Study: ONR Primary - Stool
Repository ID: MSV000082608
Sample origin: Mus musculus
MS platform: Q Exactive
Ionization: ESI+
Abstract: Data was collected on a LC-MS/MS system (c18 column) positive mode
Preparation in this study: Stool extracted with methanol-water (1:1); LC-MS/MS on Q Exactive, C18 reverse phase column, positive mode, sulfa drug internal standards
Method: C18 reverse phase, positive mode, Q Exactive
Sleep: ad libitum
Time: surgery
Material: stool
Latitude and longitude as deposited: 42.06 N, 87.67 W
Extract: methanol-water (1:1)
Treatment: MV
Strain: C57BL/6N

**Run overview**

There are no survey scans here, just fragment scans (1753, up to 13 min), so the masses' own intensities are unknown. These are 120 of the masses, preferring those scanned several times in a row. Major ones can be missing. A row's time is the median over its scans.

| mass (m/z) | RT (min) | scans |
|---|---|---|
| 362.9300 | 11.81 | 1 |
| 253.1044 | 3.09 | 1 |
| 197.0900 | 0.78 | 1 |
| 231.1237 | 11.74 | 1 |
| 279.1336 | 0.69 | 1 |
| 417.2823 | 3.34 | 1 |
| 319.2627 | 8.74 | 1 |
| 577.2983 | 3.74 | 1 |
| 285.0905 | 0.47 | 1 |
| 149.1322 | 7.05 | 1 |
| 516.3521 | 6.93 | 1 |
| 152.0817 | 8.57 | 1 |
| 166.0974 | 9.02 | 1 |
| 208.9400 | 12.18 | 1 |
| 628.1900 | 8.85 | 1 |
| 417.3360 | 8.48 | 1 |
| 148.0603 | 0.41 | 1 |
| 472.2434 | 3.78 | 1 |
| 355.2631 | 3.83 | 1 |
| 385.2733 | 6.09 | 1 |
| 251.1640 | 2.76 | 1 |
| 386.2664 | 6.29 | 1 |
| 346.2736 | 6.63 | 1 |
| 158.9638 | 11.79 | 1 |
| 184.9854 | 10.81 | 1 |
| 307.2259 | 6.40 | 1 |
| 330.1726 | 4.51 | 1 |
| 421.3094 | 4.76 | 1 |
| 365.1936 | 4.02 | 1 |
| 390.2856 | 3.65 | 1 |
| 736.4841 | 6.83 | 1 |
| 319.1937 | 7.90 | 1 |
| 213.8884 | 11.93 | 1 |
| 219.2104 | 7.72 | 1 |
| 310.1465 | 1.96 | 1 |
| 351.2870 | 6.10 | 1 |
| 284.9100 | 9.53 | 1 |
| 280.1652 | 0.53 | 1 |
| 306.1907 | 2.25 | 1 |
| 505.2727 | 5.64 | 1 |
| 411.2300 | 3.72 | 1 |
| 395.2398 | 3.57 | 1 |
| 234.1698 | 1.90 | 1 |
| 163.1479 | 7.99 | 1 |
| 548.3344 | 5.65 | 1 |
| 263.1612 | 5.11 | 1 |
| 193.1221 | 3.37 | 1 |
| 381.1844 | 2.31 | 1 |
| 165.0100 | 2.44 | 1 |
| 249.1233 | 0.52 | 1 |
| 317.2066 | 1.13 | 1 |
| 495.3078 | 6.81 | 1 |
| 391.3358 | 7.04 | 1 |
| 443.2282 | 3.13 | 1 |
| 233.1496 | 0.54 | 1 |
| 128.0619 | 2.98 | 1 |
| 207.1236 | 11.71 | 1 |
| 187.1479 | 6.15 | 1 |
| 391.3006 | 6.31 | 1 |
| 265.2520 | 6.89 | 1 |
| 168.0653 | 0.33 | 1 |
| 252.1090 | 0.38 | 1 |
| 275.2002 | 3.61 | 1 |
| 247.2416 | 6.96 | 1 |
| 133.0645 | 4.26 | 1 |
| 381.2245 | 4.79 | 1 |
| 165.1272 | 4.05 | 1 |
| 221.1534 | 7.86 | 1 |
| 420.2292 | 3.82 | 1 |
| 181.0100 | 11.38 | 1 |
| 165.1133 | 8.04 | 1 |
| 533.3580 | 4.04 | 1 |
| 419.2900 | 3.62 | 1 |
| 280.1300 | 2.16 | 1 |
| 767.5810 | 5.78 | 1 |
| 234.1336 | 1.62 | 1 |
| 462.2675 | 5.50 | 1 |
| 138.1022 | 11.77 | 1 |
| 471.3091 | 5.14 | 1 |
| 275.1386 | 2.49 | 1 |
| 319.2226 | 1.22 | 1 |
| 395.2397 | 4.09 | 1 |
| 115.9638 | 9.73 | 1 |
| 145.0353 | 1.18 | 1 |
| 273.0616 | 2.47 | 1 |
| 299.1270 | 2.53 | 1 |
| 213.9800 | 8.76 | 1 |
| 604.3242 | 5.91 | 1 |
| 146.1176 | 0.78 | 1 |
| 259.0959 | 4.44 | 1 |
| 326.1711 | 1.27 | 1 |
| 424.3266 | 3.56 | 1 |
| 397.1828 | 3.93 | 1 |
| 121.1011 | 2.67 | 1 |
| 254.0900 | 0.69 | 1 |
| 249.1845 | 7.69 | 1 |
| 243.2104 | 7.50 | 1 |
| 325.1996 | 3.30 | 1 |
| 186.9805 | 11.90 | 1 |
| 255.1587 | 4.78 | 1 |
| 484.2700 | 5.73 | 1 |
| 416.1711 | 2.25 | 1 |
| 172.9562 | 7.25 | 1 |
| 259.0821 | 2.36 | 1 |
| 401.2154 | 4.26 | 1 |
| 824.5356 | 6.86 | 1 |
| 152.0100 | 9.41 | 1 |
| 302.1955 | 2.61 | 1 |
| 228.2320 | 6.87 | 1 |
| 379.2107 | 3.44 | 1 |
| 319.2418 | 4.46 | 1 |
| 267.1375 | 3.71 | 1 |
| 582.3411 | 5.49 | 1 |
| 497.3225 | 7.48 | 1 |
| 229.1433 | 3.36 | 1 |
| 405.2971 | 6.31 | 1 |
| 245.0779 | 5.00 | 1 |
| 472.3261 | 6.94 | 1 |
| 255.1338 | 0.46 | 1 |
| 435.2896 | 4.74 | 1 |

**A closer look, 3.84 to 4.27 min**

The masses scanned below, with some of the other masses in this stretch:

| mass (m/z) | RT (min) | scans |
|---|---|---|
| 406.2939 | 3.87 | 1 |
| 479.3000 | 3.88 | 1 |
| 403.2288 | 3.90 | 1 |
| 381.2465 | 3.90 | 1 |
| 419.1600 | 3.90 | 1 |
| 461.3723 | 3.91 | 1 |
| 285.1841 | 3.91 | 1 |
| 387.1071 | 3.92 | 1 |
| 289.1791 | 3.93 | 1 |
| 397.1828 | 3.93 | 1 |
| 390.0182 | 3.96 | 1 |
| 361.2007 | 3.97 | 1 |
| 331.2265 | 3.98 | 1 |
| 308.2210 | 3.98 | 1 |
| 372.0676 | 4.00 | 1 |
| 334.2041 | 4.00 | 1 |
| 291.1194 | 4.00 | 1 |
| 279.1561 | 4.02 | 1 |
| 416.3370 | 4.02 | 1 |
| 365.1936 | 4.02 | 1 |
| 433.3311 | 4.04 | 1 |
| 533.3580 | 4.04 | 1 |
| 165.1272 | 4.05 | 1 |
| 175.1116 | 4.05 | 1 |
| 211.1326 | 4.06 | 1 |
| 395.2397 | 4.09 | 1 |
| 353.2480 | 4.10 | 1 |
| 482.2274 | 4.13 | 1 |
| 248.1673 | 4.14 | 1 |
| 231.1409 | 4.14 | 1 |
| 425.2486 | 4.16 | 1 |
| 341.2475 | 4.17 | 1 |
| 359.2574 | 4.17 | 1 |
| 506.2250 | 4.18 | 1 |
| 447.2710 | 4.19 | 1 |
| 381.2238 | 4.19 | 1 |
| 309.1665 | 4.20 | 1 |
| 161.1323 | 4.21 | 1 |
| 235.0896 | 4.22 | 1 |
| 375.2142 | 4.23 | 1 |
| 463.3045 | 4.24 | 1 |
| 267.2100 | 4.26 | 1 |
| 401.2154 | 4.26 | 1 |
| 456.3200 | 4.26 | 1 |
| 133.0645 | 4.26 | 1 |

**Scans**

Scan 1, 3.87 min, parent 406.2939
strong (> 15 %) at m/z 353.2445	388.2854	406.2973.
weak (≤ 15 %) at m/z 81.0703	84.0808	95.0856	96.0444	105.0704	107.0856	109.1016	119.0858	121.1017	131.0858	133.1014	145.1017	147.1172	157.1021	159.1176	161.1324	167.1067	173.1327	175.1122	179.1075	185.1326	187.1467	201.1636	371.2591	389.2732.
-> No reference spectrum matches. No formula scored well. Low-mass fragments fit 173.1327 C13H17+, 161.1324 C12H17+, 147.1172 C11H15+, 145.1017 C11H13+, 133.1014 C10H13+, 131.0858 C10H11+, 121.1017 C9H13+, 119.0858 C9H11+, 109.1016 C8H13+, 107.0856 C8H11+, 105.0704 C8H9+, 96.0444 C5H6NO+, 95.0856 C7H11+, 84.0808 C5H10N+, 81.0703 C6H9+.

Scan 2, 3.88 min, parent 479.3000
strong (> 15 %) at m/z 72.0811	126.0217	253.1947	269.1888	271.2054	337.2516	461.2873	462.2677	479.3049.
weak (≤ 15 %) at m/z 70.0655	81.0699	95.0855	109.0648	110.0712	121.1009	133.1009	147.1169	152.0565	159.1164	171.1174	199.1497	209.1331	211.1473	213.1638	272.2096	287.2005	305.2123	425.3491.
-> Ion C27H43O7+, likely [M+H]+ of C27H42O7; structure open. (p = 0.82). Class: Steroids and steroid derivatives. A better scan would help confirm this.
Peak formulas, by exact mass: m/z 81.0699 C6H9+; m/z 95.0855 C7H11+; m/z 109.0648 C7H9O+; m/z 121.1009 C9H13+; m/z 133.1009 C10H13+; m/z 147.1169 C11H15+; m/z 159.1164 C12H15+; m/z 171.1174 C13H15+; m/z 209.1331 C16H17+; m/z 211.1473 C16H19+; m/z 213.1638 C16H21+; m/z 253.1947 C19H25+; m/z 269.1888 C19H25O+; m/z 271.2054 C19H27O+; m/z 287.2005 C19H27O2+; m/z 337.2516 C24H33O+; m/z 479.3049 precursor

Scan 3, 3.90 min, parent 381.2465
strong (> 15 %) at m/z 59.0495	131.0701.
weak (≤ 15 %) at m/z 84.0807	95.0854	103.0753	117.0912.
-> Ion C18H37O8+, likely [M+H]+ of C18H36O8; structure open. (p = 0.96). Class: Organooxygen compounds.
Ranked candidates for C18H36O8 [M+H]+: CC(O)COC(C)COC(C)COC(C)COC(C)COC(C)C(=O)O (in silico), p=18%; CC(O)COC(C)COC(C)COC(C)C(=O)OC(C)COC(C)CO, p=5%; CC(O)COC(C)COC(C)COC(C)COC(C)COCCC(=O)O, p=3%; none of these, p=74%
Peak formulas, by exact mass: m/z 59.0495 C3H7O+; m/z 103.0753 C5H11O2+; m/z 117.0912 C6H13O2+; m/z 131.0701 C6H11O3+

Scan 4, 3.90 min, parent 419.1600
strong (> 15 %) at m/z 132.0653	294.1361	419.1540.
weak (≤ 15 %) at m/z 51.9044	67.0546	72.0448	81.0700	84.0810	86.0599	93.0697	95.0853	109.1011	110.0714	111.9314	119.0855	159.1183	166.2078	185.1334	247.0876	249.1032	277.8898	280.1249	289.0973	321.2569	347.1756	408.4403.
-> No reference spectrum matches. No formula scored well. Low-mass fragments fit 132.0653 C5H10NO3+, 119.0855 C9H11+, 110.0714 C5H8N3+, 109.1011 C8H13+, 95.0853 C7H11+, 93.0697 C7H9+, 86.0599 C4H8NO+, 84.0810 C5H10N+, 81.0700 C6H9+, 72.0448 C3H6NO+, 67.0546 C5H7+.

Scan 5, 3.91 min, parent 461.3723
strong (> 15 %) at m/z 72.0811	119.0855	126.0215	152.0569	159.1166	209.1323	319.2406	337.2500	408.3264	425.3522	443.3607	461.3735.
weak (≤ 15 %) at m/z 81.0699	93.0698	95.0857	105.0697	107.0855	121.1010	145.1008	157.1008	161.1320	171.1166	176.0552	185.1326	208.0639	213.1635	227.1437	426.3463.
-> Ion formula probably C28H49N2O3+. (p = 0.78). Class: Steroids and steroid derivatives.
Peak formulas, by exact mass: m/z 72.0811 C4H10N+; m/z 81.0699 C6H9+; m/z 93.0698 C7H9+; m/z 95.0857 C7H11+; m/z 105.0697 C8H9+; m/z 107.0855 C8H11+; m/z 119.0855 C9H11+; m/z 121.1010 C9H13+; m/z 145.1008 C11H13+; m/z 157.1008 C12H13+; m/z 159.1166 C12H15+; m/z 161.1320 C12H17+; m/z 171.1166 C13H15+; m/z 185.1326 C14H17+; m/z 209.1323 C16H17+; m/z 213.1635 C16H21+; m/z 227.1437 C16H19O+; m/z 408.3264 C28H42NO+ (loss of 2 H2O + NH3); m/z 425.3522 C28H45N2O+ (loss of 2 H2O); m/z 461.3735 precursor

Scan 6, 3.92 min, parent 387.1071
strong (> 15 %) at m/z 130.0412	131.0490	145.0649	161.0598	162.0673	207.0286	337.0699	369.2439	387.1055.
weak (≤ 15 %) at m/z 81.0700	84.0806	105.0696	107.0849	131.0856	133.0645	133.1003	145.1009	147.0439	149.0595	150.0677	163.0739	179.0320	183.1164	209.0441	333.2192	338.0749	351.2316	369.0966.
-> [M+H]+ of C20H18O8. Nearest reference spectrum Cleomiscosin A, C1(c2ccc(O)c(OC)c2)Oc2c(OC)cc3ccc(=O)oc3c2OC1CO; the fit is partial, so an isomer is as likely. (Lignans, neolignans and related compounds / Coumarinolignans).
Peak formulas, by exact mass: m/z 105.0696 C8H9+; m/z 130.0412 C9H6O+•; m/z 131.0490 C9H7O+; m/z 133.0645 C9H9O+; m/z 145.0649 C10H9O+; m/z 147.0439 C9H7O2+; m/z 149.0595 C9H9O2+; m/z 150.0677 C9H10O2+•; m/z 161.0598 C10H9O2+; m/z 162.0673 C10H10O2+•; m/z 207.0286 C10H7O5+; m/z 209.0441 C10H9O5+; m/z 337.0699 C19H13O6+; m/z 369.0966 C20H17O7+ (loss of H2O); m/z 387.1055 precursor

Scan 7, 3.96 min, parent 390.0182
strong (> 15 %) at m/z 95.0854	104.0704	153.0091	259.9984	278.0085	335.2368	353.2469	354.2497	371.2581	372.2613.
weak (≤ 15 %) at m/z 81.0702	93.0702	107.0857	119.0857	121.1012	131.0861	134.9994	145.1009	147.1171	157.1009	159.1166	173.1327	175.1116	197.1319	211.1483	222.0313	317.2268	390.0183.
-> Ion C14H13N3NaO5S2+, likely [M+Na]+ of C14H13N3O5S2; structure open.

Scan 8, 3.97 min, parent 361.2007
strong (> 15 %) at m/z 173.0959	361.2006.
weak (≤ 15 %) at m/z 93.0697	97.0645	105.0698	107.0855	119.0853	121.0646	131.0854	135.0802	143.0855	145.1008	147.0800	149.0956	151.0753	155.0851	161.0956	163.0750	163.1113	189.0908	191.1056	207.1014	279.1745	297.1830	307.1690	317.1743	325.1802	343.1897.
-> Formula only (level 4): ion C21H29O5+; adduct uncertain.
Peak formulas, by exact mass: m/z 93.0697 C7H9+; m/z 97.0645 C6H9O+; m/z 105.0698 C8H9+; m/z 107.0855 C8H11+; m/z 119.0853 C9H11+; m/z 121.0646 C8H9O+; m/z 131.0854 C10H11+; m/z 135.0802 C9H11O+; m/z 143.0855 C11H11+; m/z 145.1008 C11H13+; m/z 147.0800 C10H11O+; m/z 149.0956 C10H13O+; m/z 151.0753 C9H11O2+; m/z 155.0851 C12H11+; m/z 161.0956 C11H13O+; m/z 163.0750 C10H11O2+; m/z 163.1113 C11H15O+; m/z 173.0959 C12H13O+; m/z 189.0908 C12H13O2+; m/z 191.1056 C12H15O2+; m/z 207.1014 C12H15O3+; m/z 279.1745 C20H23O+; m/z 307.1690 C21H23O2+ (loss of 3 H2O); m/z 317.1743 C19H25O4+ (loss of C2H4O); m/z 325.1802 C21H25O3+ (loss of 2 H2O); m/z 343.1897 C21H27O4+ (loss of H2O); m/z 361.2006 precursor

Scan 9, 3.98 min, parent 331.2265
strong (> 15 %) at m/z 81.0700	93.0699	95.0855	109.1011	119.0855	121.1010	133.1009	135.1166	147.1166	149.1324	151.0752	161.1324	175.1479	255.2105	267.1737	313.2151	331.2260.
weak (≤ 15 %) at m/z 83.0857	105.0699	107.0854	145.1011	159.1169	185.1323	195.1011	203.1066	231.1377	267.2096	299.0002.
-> The ion is C21H31O3+. (p = 0.99). Class: Steroids and steroid derivatives.
Peak formulas, by exact mass: m/z 81.0700 C6H9+; m/z 83.0857 C6H11+; m/z 93.0699 C7H9+; m/z 95.0855 C7H11+; m/z 105.0699 C8H9+; m/z 107.0854 C8H11+; m/z 109.1011 C8H13+; m/z 119.0855 C9H11+; m/z 121.1010 C9H13+; m/z 133.1009 C10H13+; m/z 135.1166 C10H15+; m/z 145.1011 C11H13+; m/z 147.1166 C11H15+; m/z 149.1324 C11H17+; m/z 151.0752 C9H11O2+; m/z 159.1169 C12H15+; m/z 161.1324 C12H17+; m/z 175.1479 C13H19+; m/z 185.1323 C14H17+; m/z 195.1011 C11H15O3+; m/z 203.1066 C13H15O2+; m/z 231.1377 C15H19O2+; m/z 255.2105 C19H27+ (loss of C2H4O3); m/z 267.1737 C19H23O+; m/z 267.2096 C20H27+ (loss of CH2O2 + H2O); m/z 313.2151 C21H29O2+ (loss of H2O); m/z 331.2260 precursor

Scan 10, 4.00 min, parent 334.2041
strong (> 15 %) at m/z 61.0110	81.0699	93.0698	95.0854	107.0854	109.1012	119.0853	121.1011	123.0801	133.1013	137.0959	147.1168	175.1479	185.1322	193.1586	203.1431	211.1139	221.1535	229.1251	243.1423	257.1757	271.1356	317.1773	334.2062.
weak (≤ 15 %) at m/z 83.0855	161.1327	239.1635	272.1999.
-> The ion is C16H32NO4S+. (p = 0.97).
Peak formulas, by exact mass: m/z 61.0110 C2H5S+; m/z 81.0699 C6H9+; m/z 83.0855 C6H11+; m/z 93.0698 C7H9+; m/z 95.0854 C7H11+; m/z 107.0854 C8H11+; m/z 109.1012 C8H13+; m/z 119.0853 C9H11+; m/z 121.1011 C9H13+; m/z 123.0801 C8H11O+; m/z 133.1013 C10H13+; m/z 137.0959 C9H13O+; m/z 147.1168 C11H15+; m/z 161.1327 C12H17+; m/z 175.1479 C13H19+; m/z 185.1322 C14H17+; m/z 193.1586 C13H21O+; m/z 203.1431 C14H19O+; m/z 221.1535 C14H21O2+; m/z 229.1251 C12H21O2S+; m/z 239.1635 C14H23O3+; m/z 271.1356 C14H23O3S+; m/z 317.1773 C16H29O4S+ (loss of NH3); m/z 334.2062 precursor

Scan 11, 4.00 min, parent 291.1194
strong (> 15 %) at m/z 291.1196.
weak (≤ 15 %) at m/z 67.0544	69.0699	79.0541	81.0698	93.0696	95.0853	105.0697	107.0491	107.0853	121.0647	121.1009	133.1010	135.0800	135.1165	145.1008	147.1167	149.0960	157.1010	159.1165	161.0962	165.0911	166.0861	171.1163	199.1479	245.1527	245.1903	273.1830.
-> Ion C14H20NaO5+, likely [M+Na]+ of C14H20O5; structure open. (p = 0.95).
Peak formulas, by exact mass: m/z 67.0544 C5H7+; m/z 69.0699 C5H9+; m/z 79.0541 C6H7+; m/z 81.0698 C6H9+; m/z 93.0696 C7H9+; m/z 95.0853 C7H11+; m/z 105.0697 C8H9+; m/z 107.0491 C7H7O+; m/z 107.0853 C8H11+; m/z 121.0647 C8H9O+; m/z 121.1009 C9H13+; m/z 133.1010 C10H13+; m/z 135.0800 C9H11O+; m/z 135.1165 C10H15+; m/z 145.1008 C11H13+; m/z 147.1167 C11H15+; m/z 149.0960 C10H13O+; m/z 157.1010 C12H13+; m/z 159.1165 C12H15+; m/z 161.0962 C11H13O+; m/z 165.0911 C10H13O2+; m/z 171.1163 C13H15+; m/z 291.1196 precursor

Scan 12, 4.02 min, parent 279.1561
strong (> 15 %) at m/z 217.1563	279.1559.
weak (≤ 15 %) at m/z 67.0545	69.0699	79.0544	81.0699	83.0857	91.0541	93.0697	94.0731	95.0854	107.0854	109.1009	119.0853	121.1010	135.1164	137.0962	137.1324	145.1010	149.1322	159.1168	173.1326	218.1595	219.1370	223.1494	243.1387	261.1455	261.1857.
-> Ion C14H24NaO4+, likely [M+Na]+ of C14H24O4; structure open. (p = 0.96).
Peak formulas, by exact mass: m/z 67.0545 C5H7+; m/z 81.0699 C6H9+; m/z 83.0857 C6H11+; m/z 91.0541 C7H7+; m/z 93.0697 C7H9+; m/z 95.0854 C7H11+; m/z 107.0854 C8H11+; m/z 109.1009 C8H13+; m/z 119.0853 C9H11+; m/z 121.1010 C9H13+; m/z 135.1164 C10H15+; m/z 217.1563 C13H22NaO+ (loss of CH2O3); m/z 219.1370 C14H19O2+; m/z 261.1455 C14H22NaO3+ (loss of H2O); m/z 279.1559 precursor

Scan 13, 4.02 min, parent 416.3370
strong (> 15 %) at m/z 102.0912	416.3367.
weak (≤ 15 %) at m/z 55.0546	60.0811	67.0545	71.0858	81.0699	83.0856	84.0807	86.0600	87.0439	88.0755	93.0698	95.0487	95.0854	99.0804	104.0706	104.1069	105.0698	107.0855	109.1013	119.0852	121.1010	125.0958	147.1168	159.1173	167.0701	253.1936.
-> Ion formula probably C23H46NO5+. (p = 0.85).
Peak formulas, by exact mass: m/z 55.0546 C4H7+; m/z 60.0811 C3H10N+; m/z 67.0545 C5H7+; m/z 71.0858 C5H11+; m/z 81.0699 C6H9+; m/z 83.0856 C6H11+; m/z 84.0807 C5H10N+; m/z 86.0600 C4H8NO+; m/z 87.0439 C4H7O2+; m/z 88.0755 C4H10NO+; m/z 93.0698 C7H9+; m/z 95.0487 C6H7O+; m/z 95.0854 C7H11+; m/z 99.0804 C6H11O+; m/z 102.0912 C5H12NO+; m/z 104.0706 C4H10NO2+; m/z 104.1069 C5H14NO+; m/z 105.0698 C8H9+; m/z 107.0855 C8H11+; m/z 109.1013 C8H13+; m/z 119.0852 C9H11+; m/z 121.1010 C9H13+; m/z 125.0958 C8H13O+; m/z 147.1168 C11H15+; m/z 159.1173 C12H15+; m/z 167.0701 C9H11O3+; m/z 416.3367 precursor

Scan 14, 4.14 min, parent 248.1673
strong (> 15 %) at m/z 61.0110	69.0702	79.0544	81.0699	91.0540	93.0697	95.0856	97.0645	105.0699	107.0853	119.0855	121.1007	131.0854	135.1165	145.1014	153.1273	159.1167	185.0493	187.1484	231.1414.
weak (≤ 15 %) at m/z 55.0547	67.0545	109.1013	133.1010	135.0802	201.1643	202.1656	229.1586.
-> Ion formula probably C12H26NO2S+. (p = 0.55).
Peak formulas, by exact mass: m/z 55.0547 C4H7+; m/z 61.0110 C2H5S+; m/z 67.0545 C5H7+; m/z 69.0702 C5H9+; m/z 79.0544 C6H7+; m/z 81.0699 C6H9+; m/z 91.0540 C7H7+; m/z 93.0697 C7H9+; m/z 95.0856 C7H11+; m/z 97.0645 C6H9O+; m/z 105.0699 C8H9+; m/z 107.0853 C8H11+; m/z 109.1013 C8H13+; m/z 119.0855 C9H11+; m/z 121.1007 C9H13+; m/z 131.0854 C10H11+; m/z 133.1010 C10H13+; m/z 135.0802 C9H11O+; m/z 135.1165 C10H15+; m/z 153.1273 C10H17O+; m/z 231.1414 C12H23O2S+ (loss of NH3)

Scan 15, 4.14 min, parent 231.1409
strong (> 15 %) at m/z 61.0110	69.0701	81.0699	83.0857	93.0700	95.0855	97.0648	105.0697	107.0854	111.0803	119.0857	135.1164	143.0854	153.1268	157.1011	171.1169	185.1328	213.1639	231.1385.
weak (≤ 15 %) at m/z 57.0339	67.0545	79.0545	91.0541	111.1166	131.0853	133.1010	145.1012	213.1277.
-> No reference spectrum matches. Formula candidates: C12H23O2S+ 0.82. Assuming C12H23O2S+: assigned ions: 153.1268 C10H17O+, 145.1012 C11H13+, 135.1164 C10H15+, 133.1010 C10H13+, 131.0853 C10H11+, 119.0857 C9H11+, 111.1166 C8H15+, 111.0803 C7H11O+, 107.0854 C8H11+, 105.0697 C8H9+, 97.0648 C6H9O+, 95.0855 C7H11+, 93.0700 C7H9+, 91.0541 C7H7+, 83.0857 C6H11+, 81.0699 C6H9+, 79.0545 C6H7+, 69.0701 C5H9+, 67.0545 C5H7+, 61.0110 C2H5S+, 57.0339 C3H5O+.

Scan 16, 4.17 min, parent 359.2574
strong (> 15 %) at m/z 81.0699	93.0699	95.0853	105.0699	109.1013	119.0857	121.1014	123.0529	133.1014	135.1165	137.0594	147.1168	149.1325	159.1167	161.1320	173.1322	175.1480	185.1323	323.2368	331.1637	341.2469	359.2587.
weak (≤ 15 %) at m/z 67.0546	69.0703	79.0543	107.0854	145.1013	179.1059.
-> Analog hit: Muricholic acid | CC(CCC(=O)O)C1CCC2C3C(O)C(O)C4CC(O)CCC4(C)C3CCC12C | [M+H-2H2O]+ | delta -14.0157 | -CH2. Ion formula C23H35O3+. Treat the relationship as a lead only.
Peak formulas, by exact mass: m/z 67.0546 C5H7+; m/z 69.0703 C5H9+; m/z 79.0543 C6H7+; m/z 81.0699 C6H9+; m/z 93.0699 C7H9+; m/z 95.0853 C7H11+; m/z 105.0699 C8H9+; m/z 107.0854 C8H11+; m/z 109.1013 C8H13+; m/z 119.0857 C9H11+; m/z 121.1014 C9H13+; m/z 133.1014 C10H13+; m/z 135.1165 C10H15+; m/z 145.1013 C11H13+; m/z 147.1168 C11H15+; m/z 149.1325 C11H17+; m/z 159.1167 C12H15+; m/z 161.1320 C12H17+; m/z 173.1322 C13H17+; m/z 175.1480 C13H19+; m/z 179.1059 C11H15O2+; m/z 185.1323 C14H17+; m/z 323.2368 C23H31O+ (loss of 2 H2O); m/z 341.2469 C23H33O2+ (loss of H2O); m/z 359.2587 precursor

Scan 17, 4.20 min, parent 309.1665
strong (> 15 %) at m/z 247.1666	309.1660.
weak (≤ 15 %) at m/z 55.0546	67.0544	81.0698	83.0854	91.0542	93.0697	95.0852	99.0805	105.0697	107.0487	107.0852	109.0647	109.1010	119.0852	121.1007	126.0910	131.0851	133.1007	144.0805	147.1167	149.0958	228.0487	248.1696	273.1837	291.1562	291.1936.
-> Ion C15H26NaO5+, likely [M+Na]+ of C15H26O5; structure open. (p = 0.94).
Peak formulas, by exact mass: m/z 67.0544 C5H7+; m/z 81.0698 C6H9+; m/z 93.0697 C7H9+; m/z 95.0852 C7H11+; m/z 105.0697 C8H9+; m/z 107.0852 C8H11+; m/z 109.1010 C8H13+; m/z 119.0852 C9H11+; m/z 133.1007 C10H13+; m/z 247.1666 C14H24NaO2+ (loss of CH2O3); m/z 291.1562 C15H24NaO4+ (loss of H2O); m/z 309.1660 precursor

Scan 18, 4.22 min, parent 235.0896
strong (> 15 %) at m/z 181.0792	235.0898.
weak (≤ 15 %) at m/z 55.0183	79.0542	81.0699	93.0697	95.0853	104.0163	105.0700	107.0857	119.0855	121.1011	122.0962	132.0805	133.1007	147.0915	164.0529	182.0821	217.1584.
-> Ion C12H15N2OS+, likely [M+H]+ of C12H14N2OS; structure open. (p = 0.94). Class: Benzene and substituted derivatives.
Ranked candidates for C12H14N2OS [M+H]+: 2-(2,6-dimethylphenyl)imino-1,3-thiazinan-4-one, Cc1cccc(C)c1N=C1NC(=O)CCS1, p=49%; 2-(2,4-dimethylphenyl)imino-1,3-thiazinan-4-one, Cc1ccc(N=C2NC(=O)CCS2)c(C)c1, p=13%; none of these, p=38%
Peak formulas, by exact mass: m/z 55.0183 C3H3O+; m/z 81.0699 C6H9+; m/z 93.0697 C7H9+; m/z 95.0853 C7H11+; m/z 104.0163 C3H6NOS+; m/z 107.0857 C8H11+; m/z 121.1011 C9H13+; m/z 122.0962 C8H12N+; m/z 132.0805 C9H10N+; m/z 133.1007 C10H13+; m/z 147.0915 C9H11N2+ (loss of C3H4OS); m/z 164.0529 C9H10NS+ (loss of C3H5NO); m/z 181.0792 C9H13N2S+ (loss of C3H2O); m/z 235.0898 precursor

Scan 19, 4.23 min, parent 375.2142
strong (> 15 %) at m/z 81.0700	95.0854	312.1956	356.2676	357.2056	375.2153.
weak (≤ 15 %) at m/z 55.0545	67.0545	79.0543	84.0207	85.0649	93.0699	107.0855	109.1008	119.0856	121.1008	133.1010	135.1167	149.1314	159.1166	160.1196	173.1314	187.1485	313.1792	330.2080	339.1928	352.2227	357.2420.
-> Ion formula probably C20H32NaO5+. (p = 0.81). Class: Prenol lipids.
Ranked candidates for C20H32O5 [M+Na]+: PGI2, CCCCCC(O)C=CC1C(O)CC2OC(=CCCCC(=O)O)CC21, p=26%; Thromboxane A2, CCCCCC(O)C=CC1OC2CC(O2)C1CC=CCCCC(=O)O, p=8%; none of these, p=66%
Peak formulas, by exact mass: m/z 55.0545 C4H7+; m/z 67.0545 C5H7+; m/z 79.0543 C6H7+; m/z 81.0700 C6H9+; m/z 85.0649 C5H9O+; m/z 93.0699 C7H9+; m/z 95.0854 C7H11+; m/z 107.0855 C8H11+; m/z 109.1008 C8H13+; m/z 119.0856 C9H11+; m/z 121.1008 C9H13+; m/z 133.1010 C10H13+; m/z 135.1167 C10H15+; m/z 149.1314 C11H17+; m/z 159.1166 C12H15+; m/z 173.1314 C13H17+; m/z 187.1485 C14H19+; m/z 352.2227 C20H32O5+•; m/z 375.2153 precursor

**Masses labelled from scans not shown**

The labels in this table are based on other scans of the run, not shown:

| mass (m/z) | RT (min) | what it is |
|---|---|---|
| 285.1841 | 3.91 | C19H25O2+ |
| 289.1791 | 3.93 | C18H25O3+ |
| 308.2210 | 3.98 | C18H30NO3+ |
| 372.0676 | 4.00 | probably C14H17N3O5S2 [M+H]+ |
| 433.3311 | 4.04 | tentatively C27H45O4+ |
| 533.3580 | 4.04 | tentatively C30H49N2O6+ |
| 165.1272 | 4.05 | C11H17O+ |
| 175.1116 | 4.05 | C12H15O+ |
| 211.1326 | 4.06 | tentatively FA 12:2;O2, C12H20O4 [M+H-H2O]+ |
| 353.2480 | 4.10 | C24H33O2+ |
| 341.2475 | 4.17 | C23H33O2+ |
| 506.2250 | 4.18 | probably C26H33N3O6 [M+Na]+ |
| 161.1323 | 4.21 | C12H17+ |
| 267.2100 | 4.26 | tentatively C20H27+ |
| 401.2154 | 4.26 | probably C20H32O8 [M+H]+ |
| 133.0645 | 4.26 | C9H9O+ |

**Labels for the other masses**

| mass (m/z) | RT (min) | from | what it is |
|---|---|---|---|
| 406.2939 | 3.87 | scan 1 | unknown |
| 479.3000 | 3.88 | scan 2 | probably C27H42O7 [M+H]+ |
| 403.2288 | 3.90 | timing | probably [M+Na]+ of the molecule that gives 381.2465 (C18H36O8) |
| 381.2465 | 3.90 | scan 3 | probably C18H36O8 [M+H]+ |
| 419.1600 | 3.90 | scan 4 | unknown |
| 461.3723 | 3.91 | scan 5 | tentatively C28H49N2O3+ |
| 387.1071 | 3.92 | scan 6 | tentatively Cleomiscosin A or an isomer, C20H18O8 [M+H]+ |
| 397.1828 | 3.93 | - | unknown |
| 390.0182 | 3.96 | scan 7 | probably C14H13N3O5S2 [M+Na]+ |
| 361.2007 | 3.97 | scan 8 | C21H29O5+ |
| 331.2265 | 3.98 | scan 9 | C21H31O3+ |
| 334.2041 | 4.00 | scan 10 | C16H32NO4S+ |
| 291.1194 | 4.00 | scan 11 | probably C14H20O5 [M+Na]+ |
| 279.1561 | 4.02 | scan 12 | probably C14H24O4 [M+Na]+ |
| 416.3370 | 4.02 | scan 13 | tentatively C23H46NO5+ |
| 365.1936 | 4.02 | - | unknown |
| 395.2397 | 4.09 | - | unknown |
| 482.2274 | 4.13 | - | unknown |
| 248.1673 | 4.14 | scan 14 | tentatively C12H26NO2S+ |
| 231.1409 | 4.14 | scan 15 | unknown |
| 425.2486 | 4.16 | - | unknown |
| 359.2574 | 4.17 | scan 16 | C23H35O3+ |
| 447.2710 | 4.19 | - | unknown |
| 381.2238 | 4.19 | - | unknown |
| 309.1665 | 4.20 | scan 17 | probably C15H26O5 [M+Na]+ |
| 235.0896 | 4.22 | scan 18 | probably C12H14N2OS [M+H]+ |
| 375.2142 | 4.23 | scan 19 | tentatively C20H32NaO5+ |
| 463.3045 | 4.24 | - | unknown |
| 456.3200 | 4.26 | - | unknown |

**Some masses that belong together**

- At 3.90 min, 2 masses probably come from one molecule, C18H36O8: 381.2465 [M+H]+ and 403.2288 [M+Na]+.